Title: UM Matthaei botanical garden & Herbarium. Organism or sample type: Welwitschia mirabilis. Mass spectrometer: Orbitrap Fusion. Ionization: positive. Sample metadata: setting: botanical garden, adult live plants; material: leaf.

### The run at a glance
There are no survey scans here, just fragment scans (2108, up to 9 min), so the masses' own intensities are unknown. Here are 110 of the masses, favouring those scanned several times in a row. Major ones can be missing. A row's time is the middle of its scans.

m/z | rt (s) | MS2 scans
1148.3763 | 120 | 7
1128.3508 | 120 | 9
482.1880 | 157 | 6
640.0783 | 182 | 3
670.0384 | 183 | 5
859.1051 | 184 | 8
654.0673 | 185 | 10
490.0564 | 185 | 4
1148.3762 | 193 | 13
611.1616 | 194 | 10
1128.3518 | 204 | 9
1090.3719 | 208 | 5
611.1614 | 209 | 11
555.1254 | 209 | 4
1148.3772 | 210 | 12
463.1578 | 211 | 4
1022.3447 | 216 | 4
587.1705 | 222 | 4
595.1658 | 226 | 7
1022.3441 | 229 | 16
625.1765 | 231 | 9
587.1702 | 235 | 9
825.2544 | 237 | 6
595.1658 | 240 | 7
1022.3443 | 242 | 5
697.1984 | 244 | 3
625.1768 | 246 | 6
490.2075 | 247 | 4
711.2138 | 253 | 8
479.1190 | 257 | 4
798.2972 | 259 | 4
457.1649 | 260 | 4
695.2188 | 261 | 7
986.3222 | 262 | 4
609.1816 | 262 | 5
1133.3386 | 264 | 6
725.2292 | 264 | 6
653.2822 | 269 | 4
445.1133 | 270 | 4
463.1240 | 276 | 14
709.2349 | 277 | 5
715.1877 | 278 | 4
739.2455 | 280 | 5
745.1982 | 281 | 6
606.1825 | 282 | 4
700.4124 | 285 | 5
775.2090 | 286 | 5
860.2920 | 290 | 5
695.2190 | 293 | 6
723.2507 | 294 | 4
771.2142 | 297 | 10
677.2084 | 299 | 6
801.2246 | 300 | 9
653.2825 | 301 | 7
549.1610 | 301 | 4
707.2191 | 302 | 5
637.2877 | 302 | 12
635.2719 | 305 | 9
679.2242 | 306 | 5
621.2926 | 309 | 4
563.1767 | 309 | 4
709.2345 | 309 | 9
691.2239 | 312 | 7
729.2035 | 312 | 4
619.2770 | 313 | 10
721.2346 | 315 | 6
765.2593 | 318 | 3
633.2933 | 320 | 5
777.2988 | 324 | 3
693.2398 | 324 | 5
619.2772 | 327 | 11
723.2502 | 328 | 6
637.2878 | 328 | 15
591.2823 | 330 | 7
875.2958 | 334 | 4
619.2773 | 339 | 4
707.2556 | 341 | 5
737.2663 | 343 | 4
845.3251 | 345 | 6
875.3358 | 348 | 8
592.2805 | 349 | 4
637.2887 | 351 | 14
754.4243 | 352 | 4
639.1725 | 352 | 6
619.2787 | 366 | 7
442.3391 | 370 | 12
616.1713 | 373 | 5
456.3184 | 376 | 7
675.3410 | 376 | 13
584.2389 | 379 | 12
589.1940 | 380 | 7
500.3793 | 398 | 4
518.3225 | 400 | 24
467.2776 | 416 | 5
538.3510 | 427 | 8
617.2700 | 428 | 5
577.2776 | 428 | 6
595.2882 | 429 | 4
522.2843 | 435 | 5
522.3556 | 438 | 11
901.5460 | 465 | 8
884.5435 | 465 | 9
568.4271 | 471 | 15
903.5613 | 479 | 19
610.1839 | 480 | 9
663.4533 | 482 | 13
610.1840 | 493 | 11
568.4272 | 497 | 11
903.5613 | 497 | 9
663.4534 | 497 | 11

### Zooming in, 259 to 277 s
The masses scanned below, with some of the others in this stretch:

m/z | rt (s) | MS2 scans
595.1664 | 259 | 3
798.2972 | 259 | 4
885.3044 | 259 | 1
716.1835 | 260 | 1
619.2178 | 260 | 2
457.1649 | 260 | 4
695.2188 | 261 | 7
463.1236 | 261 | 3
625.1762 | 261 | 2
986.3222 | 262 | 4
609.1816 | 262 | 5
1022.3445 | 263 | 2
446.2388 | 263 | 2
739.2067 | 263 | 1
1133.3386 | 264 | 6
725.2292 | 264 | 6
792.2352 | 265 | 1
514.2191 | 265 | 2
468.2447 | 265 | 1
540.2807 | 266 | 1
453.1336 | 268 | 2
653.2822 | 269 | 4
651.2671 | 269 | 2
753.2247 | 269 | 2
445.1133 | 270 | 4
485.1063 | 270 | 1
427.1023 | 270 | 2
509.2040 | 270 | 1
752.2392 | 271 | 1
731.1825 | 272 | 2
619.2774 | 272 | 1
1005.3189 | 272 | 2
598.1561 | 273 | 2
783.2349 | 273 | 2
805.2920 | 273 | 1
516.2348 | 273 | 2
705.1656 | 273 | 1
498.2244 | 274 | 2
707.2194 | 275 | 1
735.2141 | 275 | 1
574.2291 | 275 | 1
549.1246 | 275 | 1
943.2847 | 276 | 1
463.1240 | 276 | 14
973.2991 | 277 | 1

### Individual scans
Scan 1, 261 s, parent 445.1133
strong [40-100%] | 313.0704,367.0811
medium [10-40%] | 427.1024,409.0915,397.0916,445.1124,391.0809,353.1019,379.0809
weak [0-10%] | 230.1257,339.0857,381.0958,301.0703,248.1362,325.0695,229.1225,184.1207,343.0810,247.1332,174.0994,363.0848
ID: Ion formula C22H21O10+; adduct and structure open. Likely class: Flavonoids. Possibly formed in the source.
Annotated peaks: 229.1225 C15H17O2+; 301.0703 C16H13O6+; 313.0704 C17H13O6+; 325.0695 C18H13O6+; 339.0857 C19H15O6+; 353.1019 C20H17O6+ loss of C2H4O4; 367.0811 C20H15O7+ loss of C2H6O3; 379.0809 C21H15O7+; 381.0958 C21H17O7+ loss of CH2O2 + H2O; 391.0809 C22H15O7+ loss of 3 H2O; 397.0916 C21H17O8+ loss of CH4O2; 409.0915 C22H17O8+ loss of 2 H2O; 427.1024 C22H19O9+ loss of H2O; 445.1124 precursor

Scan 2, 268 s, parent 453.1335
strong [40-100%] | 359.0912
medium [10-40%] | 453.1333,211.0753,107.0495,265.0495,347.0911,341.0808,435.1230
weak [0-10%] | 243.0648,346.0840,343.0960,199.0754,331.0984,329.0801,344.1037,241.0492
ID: Ion formula C28H21O6+; adduct and structure open. Likely class: 2-arylbenzofuran flavonoids.
Annotated peaks: 107.0495 C7H7O+; 211.0753 C14H11O2+; 243.0648 C14H11O4+; 265.0495 C16H9O4+; 341.0808 C22H13O4+; 343.0960 C22H15O4+; 347.0911 C21H15O5+; 359.0912 C22H15O5+ loss of C6H6O; 435.1230 C28H19O5+ loss of H2O; 453.1333 precursor

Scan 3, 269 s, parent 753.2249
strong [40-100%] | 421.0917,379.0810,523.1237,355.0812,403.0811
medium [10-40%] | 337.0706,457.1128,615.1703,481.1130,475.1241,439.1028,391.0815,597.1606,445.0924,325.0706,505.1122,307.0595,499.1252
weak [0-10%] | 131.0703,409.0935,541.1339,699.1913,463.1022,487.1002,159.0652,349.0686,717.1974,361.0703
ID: C34H41O19+; most likely C34H40O19 as [M+H]+. No structure assigned. Likely class: Flavonoids.
Annotated peaks: 131.0703 C6H11O3+; 159.0652 C7H11O4+; 307.0595 C18H11O5+; 325.0706 C18H13O6+; 337.0706 C19H13O6+; 355.0812 C19H15O7+; 361.0703 C21H13O6+; 379.0810 C21H15O7+; 391.0815 C22H15O7+; 403.0811 C23H15O7+; 409.0935 C22H17O8+; 421.0917 C23H17O8+; 439.1028 C23H19O9+; 457.1128 C23H21O10+; 475.1241 C23H23O11+; 481.1130 C25H21O10+; 499.1252 C25H23O11+; 541.1339 C27H25O12+; 615.1703 C30H31O14+; 699.1913 C34H35O16+ loss of 3 H2O

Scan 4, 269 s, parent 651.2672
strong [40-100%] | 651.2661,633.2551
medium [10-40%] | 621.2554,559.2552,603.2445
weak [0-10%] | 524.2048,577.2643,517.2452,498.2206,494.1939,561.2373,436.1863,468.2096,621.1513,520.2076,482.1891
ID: Tentative composition C33H39N4O10+. This scan alone may not settle the call.
Annotated peaks: 577.2643 C31H37N4O7+ loss of C2H2O3; 603.2445 C32H35N4O8+ loss of CH4O2; 621.2554 C32H37N4O9+ loss of CH2O; 633.2551 C33H37N4O9+ loss of H2O; 651.2661 precursor

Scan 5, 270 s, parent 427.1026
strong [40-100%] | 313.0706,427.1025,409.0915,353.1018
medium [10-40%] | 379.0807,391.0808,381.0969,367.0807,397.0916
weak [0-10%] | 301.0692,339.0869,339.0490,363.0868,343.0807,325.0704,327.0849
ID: Ion formula C22H19O9+; adduct and structure open.
Annotated peaks: 313.0706 C17H13O6+; 339.0490 C18H11O7+ loss of C4H8O2; 339.0869 C19H15O6+ loss of C3H4O3; 343.0807 C18H15O7+ loss of C4H4O2; 353.1018 C20H17O6+ loss of C2H2O3; 363.0868 C21H15O6+ loss of CH2O2 + H2O; 367.0807 C20H15O7+ loss of C2H4O2; 379.0807 C21H15O7+ loss of CH4O2; 381.0969 C21H17O7+ loss of CH2O2; 391.0808 C22H15O7+ loss of 2 H2O; 397.0916 C21H17O8+ loss of CH2O; 409.0915 C22H17O8+ loss of H2O; 427.1025 precursor

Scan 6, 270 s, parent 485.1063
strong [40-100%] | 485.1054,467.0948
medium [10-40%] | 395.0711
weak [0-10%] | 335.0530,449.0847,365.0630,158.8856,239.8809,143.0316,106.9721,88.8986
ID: Likely Isoscoparin, COc1cc(-c2cc(=O)c3c(O)c(C4OC(CO)C(O)C(O)C4O)c(O)cc3o2)ccc1O or a close isomer (C22H22O11, [M+Na]+).
Annotated peaks: 335.0530 C17H12NaO6+; 365.0630 C18H14NaO7+; 467.0948 C22H20NaO10+ loss of H2O; 485.1054 precursor
Structure candidates for C22H22O11 [M+Na]+, most likely first: 9% Isoscoparin, COc1cc(-c2cc(=O)c3c(O)c(C4OC(CO)C(O)C(O)C4O)c(O)cc3o2)ccc1O; 4% Swertiajaponin, COc1cc2oc(-c3ccc(O)c(O)c3)cc(=O)c2c(O)c1C1OC(CO)C(O)C(O)C1O; 87% not listed

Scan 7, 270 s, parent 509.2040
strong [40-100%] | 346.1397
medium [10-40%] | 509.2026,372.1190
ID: Ion formula C26H29N4O7+; adduct and structure open.
Annotated peaks: 346.1397 C17H20N3O5+; 372.1190 C18H18N3O6+; 509.2026 precursor

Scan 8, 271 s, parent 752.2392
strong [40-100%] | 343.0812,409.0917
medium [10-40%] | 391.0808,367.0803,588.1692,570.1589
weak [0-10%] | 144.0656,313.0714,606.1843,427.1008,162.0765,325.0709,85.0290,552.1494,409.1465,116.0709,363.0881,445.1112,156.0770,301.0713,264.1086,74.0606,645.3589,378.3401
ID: C34H42NO18+; most likely C34H38O18 as [M+NH4]+. No structure assigned. Likely class: Tannins. This scan alone may not settle the call.
Annotated peaks: 85.0290 C4H5O2+; 162.0765 C6H12NO4+; 313.0714 C17H13O6+; 325.0709 C18H13O6+; 343.0812 C18H15O7+; 367.0803 C20H15O7+; 391.0808 C22H15O7+; 409.0917 C22H17O8+; 427.1008 C22H19O9+; 606.1843 C28H32NO14+
Structure candidates for C34H38O18 [M+NH4]+, most likely first: 5% COc1cc(C(=O)OCC2OC(Oc3ccc(OC4OC(COC(=O)c5ccc(O)cc5)C(O)C(O)C4O)cc3OC)C(O)C(O)C2O)ccc1O (in silico); 5% COc1cc(C(=O)OCC2OC(Oc3ccc(OC4OC(COC(=O)c5ccc(O)cc5)C(O)C(O)C4O)c(OC)c3)C(O)C(O)C2O)ccc1O (in silico); 90% not listed

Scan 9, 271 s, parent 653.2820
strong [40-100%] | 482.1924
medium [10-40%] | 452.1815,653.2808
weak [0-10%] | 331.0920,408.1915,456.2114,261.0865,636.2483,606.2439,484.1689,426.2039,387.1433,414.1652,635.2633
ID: C33H41N4O10+; most likely C33H40N4O10 as [M+H]+. No structure assigned. Likely class: Tetrapyrroles and derivatives. This scan alone may not settle the call.
Annotated peaks: 261.0865 C13H13N2O4+; 331.0920 C16H15N2O6+; 408.1915 C23H26N3O4+; 452.1815 C24H26N3O6+; 482.1924 C25H28N3O7+; 653.2808 precursor

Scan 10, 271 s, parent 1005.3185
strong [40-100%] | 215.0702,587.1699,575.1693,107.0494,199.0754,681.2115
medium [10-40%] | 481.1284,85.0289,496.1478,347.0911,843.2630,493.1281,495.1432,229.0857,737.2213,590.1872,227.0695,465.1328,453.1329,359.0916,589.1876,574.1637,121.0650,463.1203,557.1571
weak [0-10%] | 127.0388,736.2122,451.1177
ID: C54H53O19+; most likely C54H52O19 as [M+H]+. No structure assigned. Likely class: 2-arylbenzofuran flavonoids.
Annotated peaks: 85.0289 C4H5O2+; 107.0494 C7H7O+; 121.0650 C8H9O+; 127.0388 C6H7O3+; 199.0754 C13H11O2+; 215.0702 C13H11O3+; 227.0695 C14H11O3+; 229.0857 C14H13O3+; 347.0911 C21H15O5+; 359.0916 C22H15O5+; 451.1177 C28H19O6+; 453.1329 C28H21O6+; 463.1203 C29H19O6+; 465.1328 C29H21O6+; 481.1284 C29H21O7+; 493.1281 C30H21O7+; 495.1432 C30H23O7+; 496.1478 C37H20O2+•; 557.1571 C35H25O7+; 574.1637 C35H26O8+•; 575.1693 C35H27O8+; 587.1699 C36H27O8+; 589.1876 C36H29O8+; 590.1872 C25H34O16+•; 681.2115 C42H33O9+; 737.2213 C41H37O13+; 843.2630 C48H43O14+

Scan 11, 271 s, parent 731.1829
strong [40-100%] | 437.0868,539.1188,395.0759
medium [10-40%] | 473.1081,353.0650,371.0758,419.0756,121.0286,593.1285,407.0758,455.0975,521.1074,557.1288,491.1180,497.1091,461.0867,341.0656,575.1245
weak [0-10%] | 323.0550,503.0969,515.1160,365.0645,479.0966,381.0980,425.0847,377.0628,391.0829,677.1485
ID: C34H35O18+; most likely C34H34O18 as [M+H]+. No structure assigned. Likely class: Flavonoids.
Annotated peaks: 121.0286 C7H5O2+; 323.0550 C18H11O6+; 341.0656 C18H13O7+; 353.0650 C19H13O7+; 365.0645 C20H13O7+; 371.0758 C19H15O8+; 381.0980 C21H17O7+; 391.0829 C22H15O7+; 395.0759 C21H15O8+; 407.0758 C22H15O8+; 419.0756 C23H15O8+; 437.0868 C23H17O9+; 455.0975 C23H19O10+; 461.0867 C25H17O9+; 473.1081 C23H21O11+; 479.0966 C25H19O10+; 491.1180 C23H23O12+; 497.1091 C25H21O11+; 503.0969 C27H19O10+; 521.1074 C27H21O11+; 539.1188 C27H23O12+; 557.1288 C27H25O13+; 575.1245 C23H27O17+; 593.1285 C30H25O13+

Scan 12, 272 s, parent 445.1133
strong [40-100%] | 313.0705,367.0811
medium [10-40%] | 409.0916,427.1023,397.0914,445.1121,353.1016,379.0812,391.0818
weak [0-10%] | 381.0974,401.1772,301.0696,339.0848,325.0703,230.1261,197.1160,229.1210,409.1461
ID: Ion formula C22H21O10+; adduct and structure open. Likely class: Flavonoids.
Annotated peaks: 301.0696 C16H13O6+; 313.0705 C17H13O6+; 325.0703 C18H13O6+; 339.0848 C19H15O6+; 353.1016 C20H17O6+ loss of C2H4O4; 367.0811 C20H15O7+ loss of C2H6O3; 379.0812 C21H15O7+; 381.0974 C21H17O7+ loss of CH2O2 + H2O; 391.0818 C22H15O7+ loss of 3 H2O; 397.0914 C21H17O8+ loss of CH4O2; 409.0916 C22H17O8+ loss of 2 H2O; 427.1023 C22H19O9+ loss of H2O; 445.1121 precursor

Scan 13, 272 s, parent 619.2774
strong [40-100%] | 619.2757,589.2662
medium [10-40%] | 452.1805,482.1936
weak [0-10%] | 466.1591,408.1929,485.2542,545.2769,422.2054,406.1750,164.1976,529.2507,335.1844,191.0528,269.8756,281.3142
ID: Tentative composition C33H39N4O8+. This scan alone may not settle the call.
Annotated peaks: 406.1750 C23H24N3O4+; 408.1929 C23H26N3O4+; 452.1805 C24H26N3O6+; 466.1591 C24H24N3O7+; 482.1936 C25H28N3O7+; 545.2769 C31H37N4O5+ loss of C2H2O3; 589.2662 C32H37N4O7+ loss of CH2O; 619.2757 precursor

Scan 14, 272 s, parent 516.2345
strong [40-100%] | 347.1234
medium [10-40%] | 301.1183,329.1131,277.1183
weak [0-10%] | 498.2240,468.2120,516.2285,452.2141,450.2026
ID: Candidate ion formulas, none certain: C22H40NNaO9P+, score 0.67; C26H34N3O8+, score 0.27. If right, neutral C22H40NO9P, [M+Na]+. If C22H40NNaO9P+: assigned product ions: 498.2240 C22H38NNaO8P+, 468.2120 C21H36NNaO7P+, 347.1234 C13H25NaO7P+, 329.1131 C13H23NaO6P+, 301.1183 C12H23NaO5P+, 277.1183 C10H23NaO5P+.

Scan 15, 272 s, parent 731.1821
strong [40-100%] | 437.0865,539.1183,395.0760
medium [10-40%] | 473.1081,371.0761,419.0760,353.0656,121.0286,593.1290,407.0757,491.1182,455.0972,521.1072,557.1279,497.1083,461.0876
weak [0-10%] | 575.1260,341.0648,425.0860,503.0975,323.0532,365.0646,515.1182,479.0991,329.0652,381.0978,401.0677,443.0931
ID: C34H35O18+; most likely C34H34O18 as [M+H]+. No structure assigned. Likely class: Flavonoids.
Annotated peaks: 121.0286 C7H5O2+; 329.0652 C17H13O7+; 341.0648 C18H13O7+; 353.0656 C19H13O7+; 365.0646 C20H13O7+; 371.0761 C19H15O8+; 395.0760 C21H15O8+; 407.0757 C22H15O8+; 419.0760 C23H15O8+; 425.0860 C22H17O9+; 437.0865 C23H17O9+; 455.0972 C23H19O10+; 461.0876 C25H17O9+; 473.1081 C23H21O11+; 479.0991 C25H19O10+; 491.1182 C23H23O12+; 497.1083 C25H21O11+; 503.0975 C27H19O10+; 515.1182 C25H23O12+; 521.1072 C27H21O11+; 539.1183 C27H23O12+; 557.1279 C27H25O13+; 575.1260 C23H27O17+; 593.1290 C30H25O13+

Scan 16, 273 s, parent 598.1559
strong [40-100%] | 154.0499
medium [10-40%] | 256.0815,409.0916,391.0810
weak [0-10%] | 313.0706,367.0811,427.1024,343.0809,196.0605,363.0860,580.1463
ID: Tentative composition C27H29NNaO13+. Another ion of the same compound would help confirm this.
Annotated peaks: 154.0499 C7H8NO3+; 196.0605 C9H10NO4+; 256.0815 C11H14NO6+; 313.0706 C17H13O6+

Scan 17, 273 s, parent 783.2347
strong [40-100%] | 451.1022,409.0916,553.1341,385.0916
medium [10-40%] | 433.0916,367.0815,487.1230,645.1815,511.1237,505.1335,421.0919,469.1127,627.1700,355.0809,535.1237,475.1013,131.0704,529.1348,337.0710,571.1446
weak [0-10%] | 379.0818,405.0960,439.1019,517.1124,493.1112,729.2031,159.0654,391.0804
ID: C35H43O20+; most likely C35H42O20 as [M+H]+. No structure assigned. Likely class: Flavonoids.
Annotated peaks: 131.0704 C6H11O3+; 159.0654 C7H11O4+; 337.0710 C19H13O6+; 355.0809 C19H15O7+; 367.0815 C20H15O7+; 379.0818 C21H15O7+; 385.0916 C20H17O8+; 391.0804 C22H15O7+; 405.0960 C23H17O7+; 409.0916 C22H17O8+; 421.0919 C23H17O8+; 439.1019 C23H19O9+; 451.1022 C24H19O9+; 469.1127 C24H21O10+; 487.1230 C24H23O11+; 505.1335 C24H25O12+; 511.1237 C26H23O11+; 529.1348 C26H25O12+; 571.1446 C28H27O13+; 645.1815 C31H33O15+; 729.2031 C35H37O17+ loss of 3 H2O

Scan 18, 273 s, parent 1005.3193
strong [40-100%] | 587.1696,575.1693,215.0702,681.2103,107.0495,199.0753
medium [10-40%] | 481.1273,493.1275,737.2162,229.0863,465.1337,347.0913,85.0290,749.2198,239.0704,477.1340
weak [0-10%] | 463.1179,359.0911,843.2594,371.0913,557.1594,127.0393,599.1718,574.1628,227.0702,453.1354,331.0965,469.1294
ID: C54H53O19+; most likely C54H52O19 as [M+H]+. No structure assigned. Likely class: 2-arylbenzofuran flavonoids.
Annotated peaks: 85.0290 C4H5O2+; 107.0495 C7H7O+; 127.0393 C6H7O3+; 199.0753 C13H11O2+; 215.0702 C13H11O3+; 227.0702 C14H11O3+; 229.0863 C14H13O3+; 239.0704 C15H11O3+; 331.0965 C21H15O4+; 347.0913 C21H15O5+; 359.0911 C22H15O5+; 371.0913 C23H15O5+; 453.1354 C28H21O6+; 463.1179 C29H19O6+; 465.1337 C29H21O6+; 469.1294 C28H21O7+; 477.1340 C30H21O6+; 481.1273 C29H21O7+; 493.1275 C30H21O7+; 557.1594 C35H25O7+; 575.1693 C35H27O8+; 587.1696 C36H27O8+; 599.1718 C37H27O8+; 681.2103 C42H33O9+; 749.2198 C42H37O13+

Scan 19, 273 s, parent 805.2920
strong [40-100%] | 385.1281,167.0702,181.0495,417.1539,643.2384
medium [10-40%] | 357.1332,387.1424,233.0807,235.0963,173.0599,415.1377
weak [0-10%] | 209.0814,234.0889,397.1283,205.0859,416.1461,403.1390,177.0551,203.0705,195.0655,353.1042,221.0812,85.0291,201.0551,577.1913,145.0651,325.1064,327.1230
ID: Ion formula C39H49O18+; adduct and structure open. Likely class: Lignan glycosides.
Annotated peaks: 167.0702 C9H11O3+; 173.0599 C11H9O2+; 177.0551 C10H9O3+; 181.0495 C9H9O4+; 195.0655 C10H11O4+; 203.0705 C12H11O3+; 205.0859 C12H13O3+; 209.0814 C11H13O4+; 221.0812 C12H13O4+; 233.0807 C13H13O4+; 235.0963 C13H15O4+; 353.1042 C20H17O6+; 357.1332 C20H21O6+; 385.1281 C21H21O7+; 387.1424 C21H23O7+; 397.1283 C22H21O7+; 403.1390 C21H23O8+; 415.1377 C22H23O8+; 417.1539 C22H25O8+; 643.2384 C33H39O13+

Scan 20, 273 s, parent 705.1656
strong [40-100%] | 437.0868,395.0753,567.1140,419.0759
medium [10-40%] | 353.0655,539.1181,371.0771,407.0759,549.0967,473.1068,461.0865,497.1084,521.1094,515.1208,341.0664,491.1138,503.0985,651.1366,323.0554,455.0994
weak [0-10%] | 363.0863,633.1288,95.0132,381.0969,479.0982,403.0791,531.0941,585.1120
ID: Tentative composition C32H33O18+. This scan alone may not settle the call.
Annotated peaks: 95.0132 C5H3O2+; 323.0554 C18H11O6+; 341.0664 C18H13O7+; 353.0655 C19H13O7+; 363.0863 C21H15O6+; 371.0771 C19H15O8+; 381.0969 C21H17O7+; 395.0753 C21H15O8+; 407.0759 C22H15O8+; 419.0759 C23H15O8+; 437.0868 C23H17O9+; 455.0994 C23H19O10+; 461.0865 C25H17O9+; 473.1068 C23H21O11+; 479.0982 C25H19O10+; 491.1138 C30H19O7+; 497.1084 C25H21O11+; 515.1208 C25H23O12+; 521.1094 C27H21O11+; 539.1181 C27H23O12+; 567.1140 C28H23O13+; 585.1120 C24H25O17+; 651.1366 C32H27O15+ loss of 3 H2O

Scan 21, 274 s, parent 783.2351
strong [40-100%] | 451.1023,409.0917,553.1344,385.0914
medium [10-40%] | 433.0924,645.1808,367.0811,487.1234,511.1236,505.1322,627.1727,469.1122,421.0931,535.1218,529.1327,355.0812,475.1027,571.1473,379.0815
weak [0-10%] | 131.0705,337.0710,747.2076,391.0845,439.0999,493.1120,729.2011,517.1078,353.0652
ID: C35H43O20+; most likely C35H42O20 as [M+H]+. No structure assigned. Likely class: Flavonoids.
Annotated peaks: 131.0705 C6H11O3+; 337.0710 C19H13O6+; 353.0652 C19H13O7+; 355.0812 C19H15O7+; 367.0811 C20H15O7+; 379.0815 C21H15O7+; 385.0914 C20H17O8+; 409.0917 C22H17O8+; 421.0931 C23H17O8+; 451.1023 C24H19O9+; 469.1122 C24H21O10+; 487.1234 C24H23O11+; 505.1322 C24H25O12+; 511.1236 C26H23O11+; 529.1327 C26H25O12+; 571.1473 C28H27O13+; 645.1808 C31H33O15+; 729.2011 C35H37O17+ loss of 3 H2O

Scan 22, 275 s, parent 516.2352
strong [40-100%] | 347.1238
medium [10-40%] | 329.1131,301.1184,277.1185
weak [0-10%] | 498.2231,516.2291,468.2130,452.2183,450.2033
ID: Candidate ion formulas, none certain: C26H34N3O8+, score 0.47.

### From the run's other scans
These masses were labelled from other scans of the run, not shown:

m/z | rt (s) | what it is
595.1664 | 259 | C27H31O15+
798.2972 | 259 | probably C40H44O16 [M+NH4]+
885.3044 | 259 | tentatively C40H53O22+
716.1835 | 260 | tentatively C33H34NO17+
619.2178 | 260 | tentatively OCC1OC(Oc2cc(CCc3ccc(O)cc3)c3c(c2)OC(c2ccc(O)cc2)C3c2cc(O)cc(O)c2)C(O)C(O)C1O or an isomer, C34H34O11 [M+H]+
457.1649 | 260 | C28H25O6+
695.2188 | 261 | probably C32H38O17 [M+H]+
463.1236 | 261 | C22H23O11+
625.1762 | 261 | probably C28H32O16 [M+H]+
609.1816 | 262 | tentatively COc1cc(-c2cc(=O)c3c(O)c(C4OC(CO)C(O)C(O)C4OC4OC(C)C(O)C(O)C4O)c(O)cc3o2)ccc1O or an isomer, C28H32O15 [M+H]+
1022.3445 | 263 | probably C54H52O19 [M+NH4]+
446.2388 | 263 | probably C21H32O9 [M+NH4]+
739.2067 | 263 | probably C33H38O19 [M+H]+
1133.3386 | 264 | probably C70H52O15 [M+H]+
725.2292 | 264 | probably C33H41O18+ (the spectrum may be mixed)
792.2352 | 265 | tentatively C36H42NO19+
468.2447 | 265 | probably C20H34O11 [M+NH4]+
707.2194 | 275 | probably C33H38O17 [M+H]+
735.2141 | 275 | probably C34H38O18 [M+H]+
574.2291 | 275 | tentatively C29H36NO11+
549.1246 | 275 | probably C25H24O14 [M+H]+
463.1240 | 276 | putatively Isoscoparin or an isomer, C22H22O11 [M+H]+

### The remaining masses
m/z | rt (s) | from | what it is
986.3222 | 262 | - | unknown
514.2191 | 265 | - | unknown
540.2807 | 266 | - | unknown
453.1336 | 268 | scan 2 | C28H21O6+
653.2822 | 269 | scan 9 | probably C33H40N4O10 [M+H]+
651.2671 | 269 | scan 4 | tentatively C33H39N4O10+
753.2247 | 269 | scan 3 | probably C34H40O19 [M+H]+
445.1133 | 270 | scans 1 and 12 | C22H21O10+
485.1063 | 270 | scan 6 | likely Isoscoparin or an isomer, C22H22O11 [M+Na]+
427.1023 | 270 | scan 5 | C22H19O9+
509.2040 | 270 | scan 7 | C26H29N4O7+
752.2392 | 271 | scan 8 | probably C34H38O18 [M+NH4]+
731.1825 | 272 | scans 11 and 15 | probably C34H34O18 [M+H]+
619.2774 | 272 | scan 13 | tentatively C33H39N4O8+
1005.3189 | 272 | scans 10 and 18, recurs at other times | probably C54H52O19 [M+H]+ (perhaps background, or a peak's tail)
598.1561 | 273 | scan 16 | tentatively C27H29NNaO13+
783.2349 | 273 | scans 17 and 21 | probably C35H42O20 [M+H]+
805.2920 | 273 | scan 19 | C39H49O18+
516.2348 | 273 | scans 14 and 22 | unknown
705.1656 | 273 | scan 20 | tentatively C32H33O18+
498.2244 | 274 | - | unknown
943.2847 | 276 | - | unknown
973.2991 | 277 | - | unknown